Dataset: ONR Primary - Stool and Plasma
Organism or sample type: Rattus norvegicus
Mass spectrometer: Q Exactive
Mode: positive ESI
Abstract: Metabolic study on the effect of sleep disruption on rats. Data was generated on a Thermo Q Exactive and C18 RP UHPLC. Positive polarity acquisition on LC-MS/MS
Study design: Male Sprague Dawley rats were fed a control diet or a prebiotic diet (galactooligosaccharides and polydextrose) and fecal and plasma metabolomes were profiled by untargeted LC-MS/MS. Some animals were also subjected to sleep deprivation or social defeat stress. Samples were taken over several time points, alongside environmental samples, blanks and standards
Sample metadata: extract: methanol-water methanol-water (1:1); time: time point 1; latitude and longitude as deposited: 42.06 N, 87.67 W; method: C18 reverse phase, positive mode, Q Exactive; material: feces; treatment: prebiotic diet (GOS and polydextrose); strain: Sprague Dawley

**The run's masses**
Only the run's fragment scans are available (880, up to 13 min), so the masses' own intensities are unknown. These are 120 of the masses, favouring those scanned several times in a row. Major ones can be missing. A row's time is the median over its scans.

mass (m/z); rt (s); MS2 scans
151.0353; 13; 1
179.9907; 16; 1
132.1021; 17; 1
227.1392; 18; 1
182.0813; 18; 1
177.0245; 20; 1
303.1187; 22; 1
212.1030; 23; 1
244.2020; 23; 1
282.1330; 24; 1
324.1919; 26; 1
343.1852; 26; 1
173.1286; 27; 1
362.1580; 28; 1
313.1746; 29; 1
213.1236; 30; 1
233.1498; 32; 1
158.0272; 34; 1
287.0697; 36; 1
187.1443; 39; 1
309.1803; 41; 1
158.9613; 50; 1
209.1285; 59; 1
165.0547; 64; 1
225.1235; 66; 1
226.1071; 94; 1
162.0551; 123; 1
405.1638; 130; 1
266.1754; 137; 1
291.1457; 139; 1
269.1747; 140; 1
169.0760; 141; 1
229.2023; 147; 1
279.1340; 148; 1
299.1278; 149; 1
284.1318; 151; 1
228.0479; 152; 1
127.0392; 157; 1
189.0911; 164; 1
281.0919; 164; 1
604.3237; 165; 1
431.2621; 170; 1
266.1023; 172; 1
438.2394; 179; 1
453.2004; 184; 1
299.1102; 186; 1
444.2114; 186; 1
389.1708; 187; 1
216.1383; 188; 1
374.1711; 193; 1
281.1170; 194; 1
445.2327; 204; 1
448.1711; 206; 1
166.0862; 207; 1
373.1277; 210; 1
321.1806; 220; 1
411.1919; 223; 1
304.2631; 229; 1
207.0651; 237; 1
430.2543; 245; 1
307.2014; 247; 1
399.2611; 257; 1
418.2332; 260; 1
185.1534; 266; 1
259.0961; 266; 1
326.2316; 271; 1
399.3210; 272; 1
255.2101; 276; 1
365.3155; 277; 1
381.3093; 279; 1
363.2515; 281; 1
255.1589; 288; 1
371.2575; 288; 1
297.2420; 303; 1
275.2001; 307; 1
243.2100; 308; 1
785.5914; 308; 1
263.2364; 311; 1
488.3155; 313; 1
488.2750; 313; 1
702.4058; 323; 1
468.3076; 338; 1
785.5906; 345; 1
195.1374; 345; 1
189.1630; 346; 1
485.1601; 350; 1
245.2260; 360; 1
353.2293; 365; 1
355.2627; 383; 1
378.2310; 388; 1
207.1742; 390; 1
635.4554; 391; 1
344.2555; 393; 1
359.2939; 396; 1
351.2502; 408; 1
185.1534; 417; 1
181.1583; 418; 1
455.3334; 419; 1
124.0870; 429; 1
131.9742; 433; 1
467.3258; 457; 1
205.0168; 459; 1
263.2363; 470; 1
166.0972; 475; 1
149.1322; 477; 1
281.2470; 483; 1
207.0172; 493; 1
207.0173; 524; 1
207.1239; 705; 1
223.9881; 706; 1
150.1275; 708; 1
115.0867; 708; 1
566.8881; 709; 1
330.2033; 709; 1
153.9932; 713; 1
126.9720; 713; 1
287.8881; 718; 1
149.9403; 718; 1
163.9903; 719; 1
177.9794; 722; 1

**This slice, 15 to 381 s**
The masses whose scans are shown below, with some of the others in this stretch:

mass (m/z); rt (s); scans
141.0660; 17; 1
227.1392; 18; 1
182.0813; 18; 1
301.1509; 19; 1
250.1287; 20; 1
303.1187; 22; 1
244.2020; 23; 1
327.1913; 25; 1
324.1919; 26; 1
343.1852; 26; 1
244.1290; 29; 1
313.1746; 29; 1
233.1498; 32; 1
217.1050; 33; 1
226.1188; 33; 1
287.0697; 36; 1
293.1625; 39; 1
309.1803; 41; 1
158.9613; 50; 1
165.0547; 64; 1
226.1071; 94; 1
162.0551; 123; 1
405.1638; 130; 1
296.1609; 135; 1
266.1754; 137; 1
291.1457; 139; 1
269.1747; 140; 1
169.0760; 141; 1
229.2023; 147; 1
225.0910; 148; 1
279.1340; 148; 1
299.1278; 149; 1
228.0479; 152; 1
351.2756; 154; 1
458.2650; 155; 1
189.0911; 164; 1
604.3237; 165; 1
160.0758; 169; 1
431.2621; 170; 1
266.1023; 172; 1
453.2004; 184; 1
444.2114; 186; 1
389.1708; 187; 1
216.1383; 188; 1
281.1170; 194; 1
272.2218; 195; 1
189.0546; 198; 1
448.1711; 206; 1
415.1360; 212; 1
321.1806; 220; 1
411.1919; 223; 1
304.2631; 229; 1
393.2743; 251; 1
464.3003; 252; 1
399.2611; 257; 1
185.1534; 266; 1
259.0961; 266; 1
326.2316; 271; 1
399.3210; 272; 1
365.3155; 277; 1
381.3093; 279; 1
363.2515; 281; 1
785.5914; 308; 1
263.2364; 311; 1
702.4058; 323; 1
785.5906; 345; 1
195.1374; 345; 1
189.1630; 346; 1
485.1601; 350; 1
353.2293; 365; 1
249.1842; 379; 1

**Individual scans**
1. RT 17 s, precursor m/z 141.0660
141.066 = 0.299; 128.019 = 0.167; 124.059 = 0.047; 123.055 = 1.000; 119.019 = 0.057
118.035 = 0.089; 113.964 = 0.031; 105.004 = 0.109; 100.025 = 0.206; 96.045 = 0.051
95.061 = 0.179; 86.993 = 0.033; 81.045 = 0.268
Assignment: Ion C6H9N2O2+, likely [M+H]+ of C6H8N2O2; structure open.
Ranked candidates for C6H8N2O2 [M+H]+: 0.48 imidazole propionate, O=C(O)CCc1c[nH]cn1; 0.05 2-(1,2-dihydropyrazin-2-yl)acetic acid, O=C(O)CC1C=NC=CN1; 0.47 something else
Fragment ions: 81.045: C4H5N2+ (loss of C2H4O2); 95.061: C5H7N2+ (loss of CH2O2); 96.045: C5H6NO+ (loss of CH3NO); 123.055: C6H7N2O+ (loss of H2O); 141.066: precursor

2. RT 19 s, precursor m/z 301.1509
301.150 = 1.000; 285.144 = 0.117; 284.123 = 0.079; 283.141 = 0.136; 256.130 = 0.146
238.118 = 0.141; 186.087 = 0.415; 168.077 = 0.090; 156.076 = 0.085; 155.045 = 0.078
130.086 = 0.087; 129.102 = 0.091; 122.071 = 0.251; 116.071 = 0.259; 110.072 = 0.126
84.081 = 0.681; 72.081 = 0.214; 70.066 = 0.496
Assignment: Ion formula probably C12H21N4O5+.
Fragment ions: 70.066: C4H8N+; 72.081: C4H10N+; 84.081: C5H10N+; 110.072: C5H8N3+; 116.071: C5H10NO2+; 122.071: C6H8N3+; 129.102: C6H13N2O+; 130.086: C6H12NO2+; 155.045: C6H7N2O3+; 156.076: C6H10N3O2+; 168.077: C7H10N3O2+; 186.087: C7H12N3O3+; 238.118: C11H16N3O3+ (loss of CH5NO2); 256.130: C11H18N3O4+ (loss of CH3NO); 283.141: C12H19N4O4+ (loss of H2O); 284.123: C12H18N3O5+ (loss of NH3); 301.150: precursor

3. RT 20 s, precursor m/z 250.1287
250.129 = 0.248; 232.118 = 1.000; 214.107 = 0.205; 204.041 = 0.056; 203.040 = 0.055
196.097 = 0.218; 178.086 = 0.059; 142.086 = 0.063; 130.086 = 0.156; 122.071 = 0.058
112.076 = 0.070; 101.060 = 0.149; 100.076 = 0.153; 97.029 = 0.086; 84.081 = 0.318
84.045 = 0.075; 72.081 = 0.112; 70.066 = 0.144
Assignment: Ion C10H20NO6+, likely [M+H]+ of C10H19NO6; structure open.
Ranked candidates for C10H19NO6 [M+H]+: 0.12 CC(C)C(NCC1(O)OCC(O)C1O)C(=O)O (in silico); 0.08 CC(C)C(NCC(=O)C(O)C(O)CO)C(=O)O; 0.80 something else
Fragment ions: 70.066: C4H8N+; 72.081: C4H10N+; 84.045: C4H6NO+; 84.081: C5H10N+; 97.029: C5H5O2+; 100.076: C5H10NO+; 101.060: C5H9O2+; 112.076: C6H10NO+; 130.086: C6H12NO2+; 142.086: C7H12NO2+; 178.086: C10H12NO2+; 196.097: C10H14NO3+ (loss of 3 H2O); 214.107: C10H16NO4+ (loss of 2 H2O); 232.118: C10H18NO5+ (loss of H2O); 250.129: precursor

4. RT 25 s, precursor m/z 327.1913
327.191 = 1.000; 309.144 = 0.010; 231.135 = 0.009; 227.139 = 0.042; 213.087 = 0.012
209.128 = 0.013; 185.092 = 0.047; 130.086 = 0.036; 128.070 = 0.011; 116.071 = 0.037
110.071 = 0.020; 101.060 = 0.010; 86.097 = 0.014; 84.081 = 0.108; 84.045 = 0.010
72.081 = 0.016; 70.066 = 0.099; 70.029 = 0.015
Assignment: Ion formula probably C16H27N2O5+.
Ranked candidates for C16H26N2O5 [M+H]+: 0.45 CC(C)(C)OC(=O)N1CCCC(C(=O)N2CCCC2C(=O)O)C1; 0.55 something else
Fragment ions: 70.029: C3H4NO+; 70.066: C4H8N+; 72.081: C4H10N+; 84.045: C4H6NO+; 84.081: C5H10N+; 86.097: C5H12N+; 101.060: C5H9O2+; 116.071: C5H10NO2+; 128.070: C6H10NO2+; 130.086: C6H12NO2+; 185.092: C8H13N2O3+; 209.128: C11H17N2O2+; 213.087: C9H13N2O4+; 227.139: C11H19N2O3+; 231.135: C10H19N2O4+ (loss of C6H8O); 327.191: precursor

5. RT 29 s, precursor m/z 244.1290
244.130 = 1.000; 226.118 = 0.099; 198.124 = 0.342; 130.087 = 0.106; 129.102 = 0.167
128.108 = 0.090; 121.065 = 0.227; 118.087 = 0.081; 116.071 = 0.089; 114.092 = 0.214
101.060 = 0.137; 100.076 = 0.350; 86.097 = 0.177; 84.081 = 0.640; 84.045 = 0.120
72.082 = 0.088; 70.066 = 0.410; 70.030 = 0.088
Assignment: Ion formula C10H18N3O4+; adduct and structure open.
Fragment ions: 70.030: C3H4NO+; 70.066: C4H8N+; 72.082: C4H10N+; 84.045: C4H6NO+; 84.081: C5H10N+; 86.097: C5H12N+; 100.076: C5H10NO+; 101.060: C5H9O2+; 114.092: C6H12NO+; 116.071: C5H10NO2+; 118.087: C5H12NO2+; 121.065: C8H9O+; 128.108: C7H14NO+; 129.102: C6H13N2O+; 130.087: C6H12NO2+; 198.124: C9H16N3O2+ (loss of CH2O2); 226.118: C10H16N3O3+ (loss of H2O); 244.130: precursor

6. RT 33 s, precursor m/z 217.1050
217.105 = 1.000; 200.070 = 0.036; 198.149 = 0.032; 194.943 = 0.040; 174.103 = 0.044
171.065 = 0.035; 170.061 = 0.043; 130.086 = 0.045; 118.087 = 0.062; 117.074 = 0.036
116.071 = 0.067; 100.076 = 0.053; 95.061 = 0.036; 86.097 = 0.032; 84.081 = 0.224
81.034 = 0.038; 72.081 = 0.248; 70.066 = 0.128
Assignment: Ion formula probably C13H14NO2+. The selected precursor is its M+1 isotope peak.

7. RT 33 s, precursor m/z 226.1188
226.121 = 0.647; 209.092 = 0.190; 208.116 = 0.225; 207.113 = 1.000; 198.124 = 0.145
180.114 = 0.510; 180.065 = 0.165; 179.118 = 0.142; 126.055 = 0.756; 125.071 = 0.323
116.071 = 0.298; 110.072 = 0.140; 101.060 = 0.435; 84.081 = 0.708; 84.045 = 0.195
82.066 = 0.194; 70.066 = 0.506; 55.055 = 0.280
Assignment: Ion formula probably C10H16N3O3+.
Ranked candidates for C10H15N3O3 [M+H]+: 0.10 His-C4:0, CCCC(=O)NC(Cc1ncc[nH]1)C(=O)O; 0.90 something else
Fragment ions: 55.055: C4H7+; 70.066: C4H8N+; 82.066: C5H8N+; 84.045: C4H6NO+; 84.081: C5H10N+; 101.060: C5H9O2+; 110.072: C5H8N3+; 116.071: C5H10NO2+; 125.071: C6H9N2O+; 126.055: C6H8NO2+; 180.065: C9H10NO3+ (loss of CH6N2); 180.114: C9H14N3O+ (loss of CH2O2); 198.124: C9H16N3O2+ (loss of CO); 209.092: C10H13N2O3+ (loss of NH3); 226.121: precursor

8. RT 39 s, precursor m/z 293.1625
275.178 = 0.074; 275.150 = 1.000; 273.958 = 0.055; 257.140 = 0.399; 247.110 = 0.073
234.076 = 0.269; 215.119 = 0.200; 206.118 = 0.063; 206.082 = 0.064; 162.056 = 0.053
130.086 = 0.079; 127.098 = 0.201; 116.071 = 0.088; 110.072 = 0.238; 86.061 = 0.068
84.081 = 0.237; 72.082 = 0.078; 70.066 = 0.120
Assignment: Fragments with one fitting formula: 130.086 C6H12NO2+, 116.071 C5H10NO2+, 86.061 C4H8NO+, 84.081 C5H10N+.

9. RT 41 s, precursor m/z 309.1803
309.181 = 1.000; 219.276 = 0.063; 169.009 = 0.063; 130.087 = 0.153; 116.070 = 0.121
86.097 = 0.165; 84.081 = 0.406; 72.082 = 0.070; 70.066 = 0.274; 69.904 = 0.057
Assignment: Ion formula probably C16H25N2O4+.
Fragment ions: 70.066: C4H8N+; 72.082: C4H10N+; 84.081: C5H10N+; 86.097: C5H12N+; 116.070: C5H10NO2+; 130.087: C6H12NO2+; 309.181: precursor

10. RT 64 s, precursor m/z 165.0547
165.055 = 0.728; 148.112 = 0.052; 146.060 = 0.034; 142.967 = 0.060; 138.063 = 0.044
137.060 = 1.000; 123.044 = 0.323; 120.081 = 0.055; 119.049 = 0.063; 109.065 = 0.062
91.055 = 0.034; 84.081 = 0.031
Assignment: Ion formula C9H9O3+; adduct and structure open.
Fragment ions: 109.065: C7H9O+ (loss of C2O2); 119.049: C8H7O+ (loss of CH2O2); 123.044: C7H7O2+ (loss of C2H2O); 137.060: C8H9O2+ (loss of CO); 165.055: precursor

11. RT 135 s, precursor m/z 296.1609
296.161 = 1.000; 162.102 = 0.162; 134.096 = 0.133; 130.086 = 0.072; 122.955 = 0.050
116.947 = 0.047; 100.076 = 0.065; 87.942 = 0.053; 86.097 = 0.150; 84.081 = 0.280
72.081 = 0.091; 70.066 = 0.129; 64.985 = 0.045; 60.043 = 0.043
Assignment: Ion formula C14H22N3O4+; adduct and structure open.
Ranked candidates for C14H18N2O4 [M+NH4]+: 0.15 tyrosyl-proline, NC(Cc1ccc(O)cc1)C(=O)N1CCCC1C(=O)O; 0.05 prolyltyrosine, O=C(O)C(Cc1ccc(O)cc1)NC(=O)C1CCCN1; 0.80 something else
Fragment ions: 70.066: C4H8N+; 72.081: C4H10N+; 84.081: C5H10N+; 86.097: C5H12N+; 100.076: C5H10NO+; 130.086: C6H12NO2+; 134.096: C9H12N+; 162.102: C9H12N3+; 296.161: precursor

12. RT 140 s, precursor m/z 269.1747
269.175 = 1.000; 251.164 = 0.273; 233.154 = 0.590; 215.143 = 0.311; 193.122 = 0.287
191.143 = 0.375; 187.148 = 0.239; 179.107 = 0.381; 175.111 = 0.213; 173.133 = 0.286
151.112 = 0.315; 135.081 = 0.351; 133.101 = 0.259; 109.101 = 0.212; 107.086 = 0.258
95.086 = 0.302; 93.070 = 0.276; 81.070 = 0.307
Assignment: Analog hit: Dihydroartemisinin | CC1CCC2C(C)C(O)OC3OC4(C)CCC1C32OO4 | [M+H-H2O]+ | delta +2.0157 | +H2. That gives C15H25O4+. The formula is firmer than the structure.
Fragment ions: 81.070: C6H9+; 93.070: C7H9+; 95.086: C7H11+; 107.086: C8H11+; 109.101: C8H13+; 133.101: C10H13+; 135.081: C9H11O+; 151.112: C10H15O+; 173.133: C13H17+; 175.111: C12H15O+; 187.148: C14H19+; 191.143: C13H19O+ (loss of C2H6O3); 193.122: C12H17O2+ (loss of C3H8O2); 215.143: C15H19O+ (loss of 3 H2O); 233.154: C15H21O2+ (loss of 2 H2O); 251.164: C15H23O3+ (loss of H2O); 269.175: precursor

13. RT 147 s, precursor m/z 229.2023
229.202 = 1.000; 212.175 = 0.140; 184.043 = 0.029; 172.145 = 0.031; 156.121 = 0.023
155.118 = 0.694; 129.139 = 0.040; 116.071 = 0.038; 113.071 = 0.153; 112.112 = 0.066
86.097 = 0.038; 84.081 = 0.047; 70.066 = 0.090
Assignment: Ion C11H25N4O+, likely [M+H]+ of C11H24N4O; structure open.
Ranked candidates for C11H24N4O [M+H]+: 0.15 NCCCNCCCCN1CCCNC1=O (in silico); 0.03 N-(3-aminopropyl)-N'-(3-isocyanatopropyl)butane-1,4-diamine, NCCCNCCCCNCCCN=C=O; 0.82 something else
Fragment ions: 70.066: C4H8N+; 84.081: C5H10N+; 86.097: C5H12N+; 112.112: C7H14N+; 113.071: C5H9N2O+; 129.139: C7H17N2+; 155.118: C8H15N2O+ (loss of C3H10N2); 172.145: C8H18N3O+ (loss of C3H7N); 212.175: C11H22N3O+ (loss of NH3); 229.202: precursor

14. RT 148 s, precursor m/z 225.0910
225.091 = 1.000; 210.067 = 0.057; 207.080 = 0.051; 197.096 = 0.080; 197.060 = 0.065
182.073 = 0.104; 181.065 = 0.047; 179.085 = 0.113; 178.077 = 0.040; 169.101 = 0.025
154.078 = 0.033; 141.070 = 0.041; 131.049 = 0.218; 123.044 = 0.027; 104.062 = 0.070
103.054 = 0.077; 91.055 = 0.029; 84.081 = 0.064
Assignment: Formula only (level 4): ion C15H13O2+; adduct uncertain.
Fragment ions: 91.055: C7H7+; 103.054: C8H7+; 104.062: C8H8+•; 123.044: C7H7O2+; 131.049: C9H7O+ (loss of C6H6O); 141.070: C11H9+ (loss of C4H4O2); 154.078: C12H10+•; 169.101: C13H13+ (loss of C2O2); 178.077: C14H10+•; 179.085: C14H11+ (loss of CH2O2); 181.065: C13H9O+ (loss of C2H4O); 182.073: C13H10O+•; 197.060: C13H9O2+ (loss of C2H4); 197.096: C14H13O+ (loss of CO); 207.080: C15H11O+ (loss of H2O); 210.067: C14H10O2+•; 225.091: precursor

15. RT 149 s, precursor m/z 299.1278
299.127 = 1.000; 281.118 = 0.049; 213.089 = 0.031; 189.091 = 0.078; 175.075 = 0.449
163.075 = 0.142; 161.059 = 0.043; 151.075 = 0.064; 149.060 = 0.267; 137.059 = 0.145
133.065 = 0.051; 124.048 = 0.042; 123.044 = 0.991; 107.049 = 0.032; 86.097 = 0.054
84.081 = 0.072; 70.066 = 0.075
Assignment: Ion formula C18H19O4+; adduct and structure open.
Fragment ions: 123.044: C7H7O2+; 133.065: C9H9O+; 137.059: C8H9O2+; 149.060: C9H9O2+; 151.075: C9H11O2+; 161.059: C10H9O2+; 163.075: C10H11O2+; 175.075: C11H11O2+; 189.091: C12H13O2+; 281.118: C18H17O3+ (loss of H2O); 299.127: precursor

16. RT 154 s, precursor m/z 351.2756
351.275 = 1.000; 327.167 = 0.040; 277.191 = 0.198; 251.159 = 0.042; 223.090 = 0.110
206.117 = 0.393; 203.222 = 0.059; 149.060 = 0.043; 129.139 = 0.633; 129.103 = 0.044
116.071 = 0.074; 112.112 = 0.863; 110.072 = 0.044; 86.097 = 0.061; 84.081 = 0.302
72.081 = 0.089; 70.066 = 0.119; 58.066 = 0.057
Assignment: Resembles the [M+H-H2O]+ spectrum of FA 8:2;O amide of spermine (m/z 323.2805); the precursor differs by +CO. Ion formula C19H35N4O2+. The formula is firmer than the structure.
Fragment ions: 58.066: C3H8N+; 72.081: C4H10N+; 84.081: C5H10N+; 112.112: C7H14N+; 129.139: C7H17N2+; 149.060: C9H9O2+; 206.117: C12H16NO2+; 277.191: C16H25N2O2+ (loss of C3H10N2); 351.275: precursor

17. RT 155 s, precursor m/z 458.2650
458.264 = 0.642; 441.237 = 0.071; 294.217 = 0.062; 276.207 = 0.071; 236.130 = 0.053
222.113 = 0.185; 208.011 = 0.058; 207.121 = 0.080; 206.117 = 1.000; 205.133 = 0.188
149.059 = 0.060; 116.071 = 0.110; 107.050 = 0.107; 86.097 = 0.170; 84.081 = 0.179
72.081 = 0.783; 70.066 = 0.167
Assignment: Ion C25H36N3O5+, likely [M+H]+ of C25H35N3O5; structure open.
Ranked candidates for C25H35N3O5 [M+H]+: 0.10 NCCCCN(CCCNC(=O)CCc1ccc(O)cc1)C(=O)CCc1ccc(O)c(O)c1 (in silico); 0.06 NCCCCN(CCCNC(=O)CCc1ccc(O)c(O)c1)C(=O)CCc1ccc(O)cc1 (in silico); 0.84 something else
Fragment ions: 70.066: C4H8N+; 72.081: C4H10N+; 84.081: C5H10N+; 86.097: C5H12N+; 107.050: C7H7O+; 116.071: C5H10NO2+; 149.059: C9H9O2+; 205.133: C12H17N2O+; 206.117: C12H16NO2+; 222.113: C12H16NO3+; 276.207: C16H26N3O+; 294.217: C16H28N3O2+; 441.237: C25H33N2O5+ (loss of NH3); 458.264: precursor

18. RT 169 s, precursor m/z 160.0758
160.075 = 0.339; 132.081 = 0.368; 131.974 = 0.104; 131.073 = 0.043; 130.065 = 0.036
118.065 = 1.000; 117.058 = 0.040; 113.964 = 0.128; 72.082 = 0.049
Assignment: Ion formula C10H10NO+; adduct and structure open. Class: Indoles and derivatives. May be an in-source fragment.
Fragment ions: 118.065: C8H8N+ (loss of C2H2O); 132.081: C9H10N+ (loss of CO); 160.075: precursor

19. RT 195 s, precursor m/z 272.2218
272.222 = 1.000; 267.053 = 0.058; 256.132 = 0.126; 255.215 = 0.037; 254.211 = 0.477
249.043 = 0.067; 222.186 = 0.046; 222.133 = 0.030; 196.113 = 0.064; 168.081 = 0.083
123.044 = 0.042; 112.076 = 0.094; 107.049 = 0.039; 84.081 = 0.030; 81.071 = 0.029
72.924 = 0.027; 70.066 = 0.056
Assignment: Ion formula C15H30NO3+; adduct and structure open.
Fragment ions: 70.066: C4H8N+; 81.071: C6H9+; 84.081: C5H10N+; 107.049: C7H7O+; 112.076: C6H10NO+; 123.044: C7H7O2+; 222.186: C14H24NO+; 254.211: C15H28NO2+ (loss of H2O); 272.222: precursor

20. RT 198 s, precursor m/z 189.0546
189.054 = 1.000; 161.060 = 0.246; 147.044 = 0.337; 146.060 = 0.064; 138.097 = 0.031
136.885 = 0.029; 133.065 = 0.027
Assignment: Ion formula C11H9O3+; adduct and structure open.
Fragment ions: 133.065: C9H9O+ (loss of C2O2); 147.044: C9H7O2+ (loss of C2H2O); 161.060: C10H9O2+ (loss of CO); 189.054: precursor

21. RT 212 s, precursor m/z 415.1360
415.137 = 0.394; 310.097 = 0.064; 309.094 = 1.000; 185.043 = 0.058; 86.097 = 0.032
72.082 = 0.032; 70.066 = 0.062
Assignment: Ion C20H24NaO8+, likely [M+Na]+ of C20H24O8; structure open.
Fragment ions: 185.043: C6H10NaO5+; 309.094: C13H18NaO7+; 415.137: precursor

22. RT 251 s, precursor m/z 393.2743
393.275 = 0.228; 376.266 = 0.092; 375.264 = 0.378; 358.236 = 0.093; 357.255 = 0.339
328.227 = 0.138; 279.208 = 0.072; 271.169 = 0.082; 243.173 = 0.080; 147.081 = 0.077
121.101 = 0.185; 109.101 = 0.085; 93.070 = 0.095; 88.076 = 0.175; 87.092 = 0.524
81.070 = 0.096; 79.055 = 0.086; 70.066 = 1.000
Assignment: Ion C22H37N2O4+, likely [M+H]+ of C22H36N2O4; structure open.
Fragment ions: 70.066: C4H8N+; 79.055: C6H7+; 81.070: C6H9+; 87.092: C4H11N2+; 88.076: C4H10NO+; 93.070: C7H9+; 109.101: C8H13+; 121.101: C9H13+; 147.081: C10H11O+; 279.208: C16H27N2O2+; 328.227: C21H30NO2+; 357.255: C22H33N2O2+ (loss of 2 H2O); 375.264: C22H35N2O3+ (loss of H2O); 393.275: precursor

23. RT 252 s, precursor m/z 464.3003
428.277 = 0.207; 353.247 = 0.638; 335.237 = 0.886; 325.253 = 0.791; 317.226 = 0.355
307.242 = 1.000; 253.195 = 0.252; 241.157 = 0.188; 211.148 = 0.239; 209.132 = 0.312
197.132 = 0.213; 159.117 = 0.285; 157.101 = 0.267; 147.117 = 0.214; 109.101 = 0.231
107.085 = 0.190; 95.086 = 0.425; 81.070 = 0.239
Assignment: Ion formula C26H42NO6+; adduct and structure open.
Fragment ions: 81.070: C6H9+; 95.086: C7H11+; 107.085: C8H11+; 109.101: C8H13+; 147.117: C11H15+; 157.101: C12H13+; 159.117: C12H15+; 197.132: C15H17+; 209.132: C16H17+; 211.148: C16H19+; 253.195: C19H25+; 307.242: C23H31+; 317.226: C24H29+; 325.253: C23H33O+; 335.237: C24H31O+; 353.247: C24H33O2+

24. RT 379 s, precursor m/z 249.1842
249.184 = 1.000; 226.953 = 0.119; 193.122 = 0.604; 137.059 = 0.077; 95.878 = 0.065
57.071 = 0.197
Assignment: Likely 3',5'-Bis(tert-butyl)-4'-hydroxyacetophenone, CC(=O)c1cc(C(C)(C)C)c(O)c(C(C)(C)C)c1 (C16H24O2, [M+H]+).
Ranked candidates for C16H24O2 [M+H]+: 0.75 3',5'-Bis(tert-butyl)-4'-hydroxyacetophenone, CC(=O)c1cc(C(C)(C)C)c(O)c(C(C)(C)C)c1; 0.03 1-(3,5-ditert-butyl-2-hydroxyphenyl)ethanone, CC(=O)c1cc(C(C)(C)C)cc(C(C)(C)C)c1O; 0.03 7-tert-butyl-2,2,8-trimethyl-3,4-dihydrochromen-6-ol, Cc1c2c(cc(O)c1C(C)(C)C)CCC(C)(C)O2; 0.19 something else
Fragment ions: 57.071: C4H9+ from *C(C)(C)C; 137.059: C8H9O2+; 193.122: C12H17O2+ from *c1cc(C(C)=O)cc(C(C)(C)C)c1O; 249.184: precursor

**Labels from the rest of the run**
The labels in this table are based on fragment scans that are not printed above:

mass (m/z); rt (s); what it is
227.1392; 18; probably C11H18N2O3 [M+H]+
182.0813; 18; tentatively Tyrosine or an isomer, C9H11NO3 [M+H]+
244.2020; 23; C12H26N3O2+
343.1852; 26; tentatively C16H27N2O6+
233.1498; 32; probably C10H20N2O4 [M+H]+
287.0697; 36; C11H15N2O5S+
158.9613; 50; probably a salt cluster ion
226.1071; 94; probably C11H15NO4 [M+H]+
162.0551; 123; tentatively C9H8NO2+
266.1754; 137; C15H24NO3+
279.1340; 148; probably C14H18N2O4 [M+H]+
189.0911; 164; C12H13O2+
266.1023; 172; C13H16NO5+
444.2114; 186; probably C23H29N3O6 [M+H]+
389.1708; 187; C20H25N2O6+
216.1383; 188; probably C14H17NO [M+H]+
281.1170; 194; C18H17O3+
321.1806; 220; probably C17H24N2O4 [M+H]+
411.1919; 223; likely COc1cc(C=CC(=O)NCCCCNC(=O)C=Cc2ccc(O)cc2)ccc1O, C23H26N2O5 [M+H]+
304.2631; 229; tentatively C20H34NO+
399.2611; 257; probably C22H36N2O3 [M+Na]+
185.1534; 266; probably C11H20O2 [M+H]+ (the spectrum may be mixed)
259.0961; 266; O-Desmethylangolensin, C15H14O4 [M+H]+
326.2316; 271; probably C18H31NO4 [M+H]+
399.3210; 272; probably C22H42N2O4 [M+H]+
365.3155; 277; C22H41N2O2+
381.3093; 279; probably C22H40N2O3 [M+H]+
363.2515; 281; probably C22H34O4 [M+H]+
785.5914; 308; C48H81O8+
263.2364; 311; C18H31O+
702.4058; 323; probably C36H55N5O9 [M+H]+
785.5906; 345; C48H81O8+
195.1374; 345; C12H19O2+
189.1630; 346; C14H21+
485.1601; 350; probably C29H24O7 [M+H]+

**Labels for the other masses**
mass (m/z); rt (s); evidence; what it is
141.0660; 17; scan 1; probably C6H8N2O2 [M+H]+
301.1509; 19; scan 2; tentatively C12H21N4O5+
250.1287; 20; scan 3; probably C10H19NO6 [M+H]+
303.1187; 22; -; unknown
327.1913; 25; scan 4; tentatively C16H27N2O5+
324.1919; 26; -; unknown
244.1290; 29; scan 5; C10H18N3O4+
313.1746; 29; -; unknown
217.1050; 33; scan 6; perhaps an isotope peak of C13H14NO2+
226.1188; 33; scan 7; tentatively C10H16N3O3+
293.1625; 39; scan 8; unknown
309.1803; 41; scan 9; tentatively C16H25N2O4+
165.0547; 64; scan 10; C9H9O3+
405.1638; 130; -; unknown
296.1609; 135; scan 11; C14H22N3O4+
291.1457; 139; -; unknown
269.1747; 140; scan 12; C15H25O4+
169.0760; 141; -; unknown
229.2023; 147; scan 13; probably C11H24N4O [M+H]+
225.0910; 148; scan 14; C15H13O2+
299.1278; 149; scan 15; C18H19O4+
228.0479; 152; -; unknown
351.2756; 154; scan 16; C19H35N4O2+
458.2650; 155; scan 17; probably C25H35N3O5 [M+H]+
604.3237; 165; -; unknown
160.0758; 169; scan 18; C10H10NO+
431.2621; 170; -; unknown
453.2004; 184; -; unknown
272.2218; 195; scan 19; C15H30NO3+
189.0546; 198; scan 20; C11H9O3+
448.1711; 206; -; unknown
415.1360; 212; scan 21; probably C20H24O8 [M+Na]+
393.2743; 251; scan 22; probably C22H36N2O4 [M+H]+
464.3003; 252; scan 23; C26H42NO6+
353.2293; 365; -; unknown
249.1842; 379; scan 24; likely 3',5'-Bis(tert-butyl)-4'-hydroxyacetophenone, C16H24O2 [M+H]+, usually a lab contaminant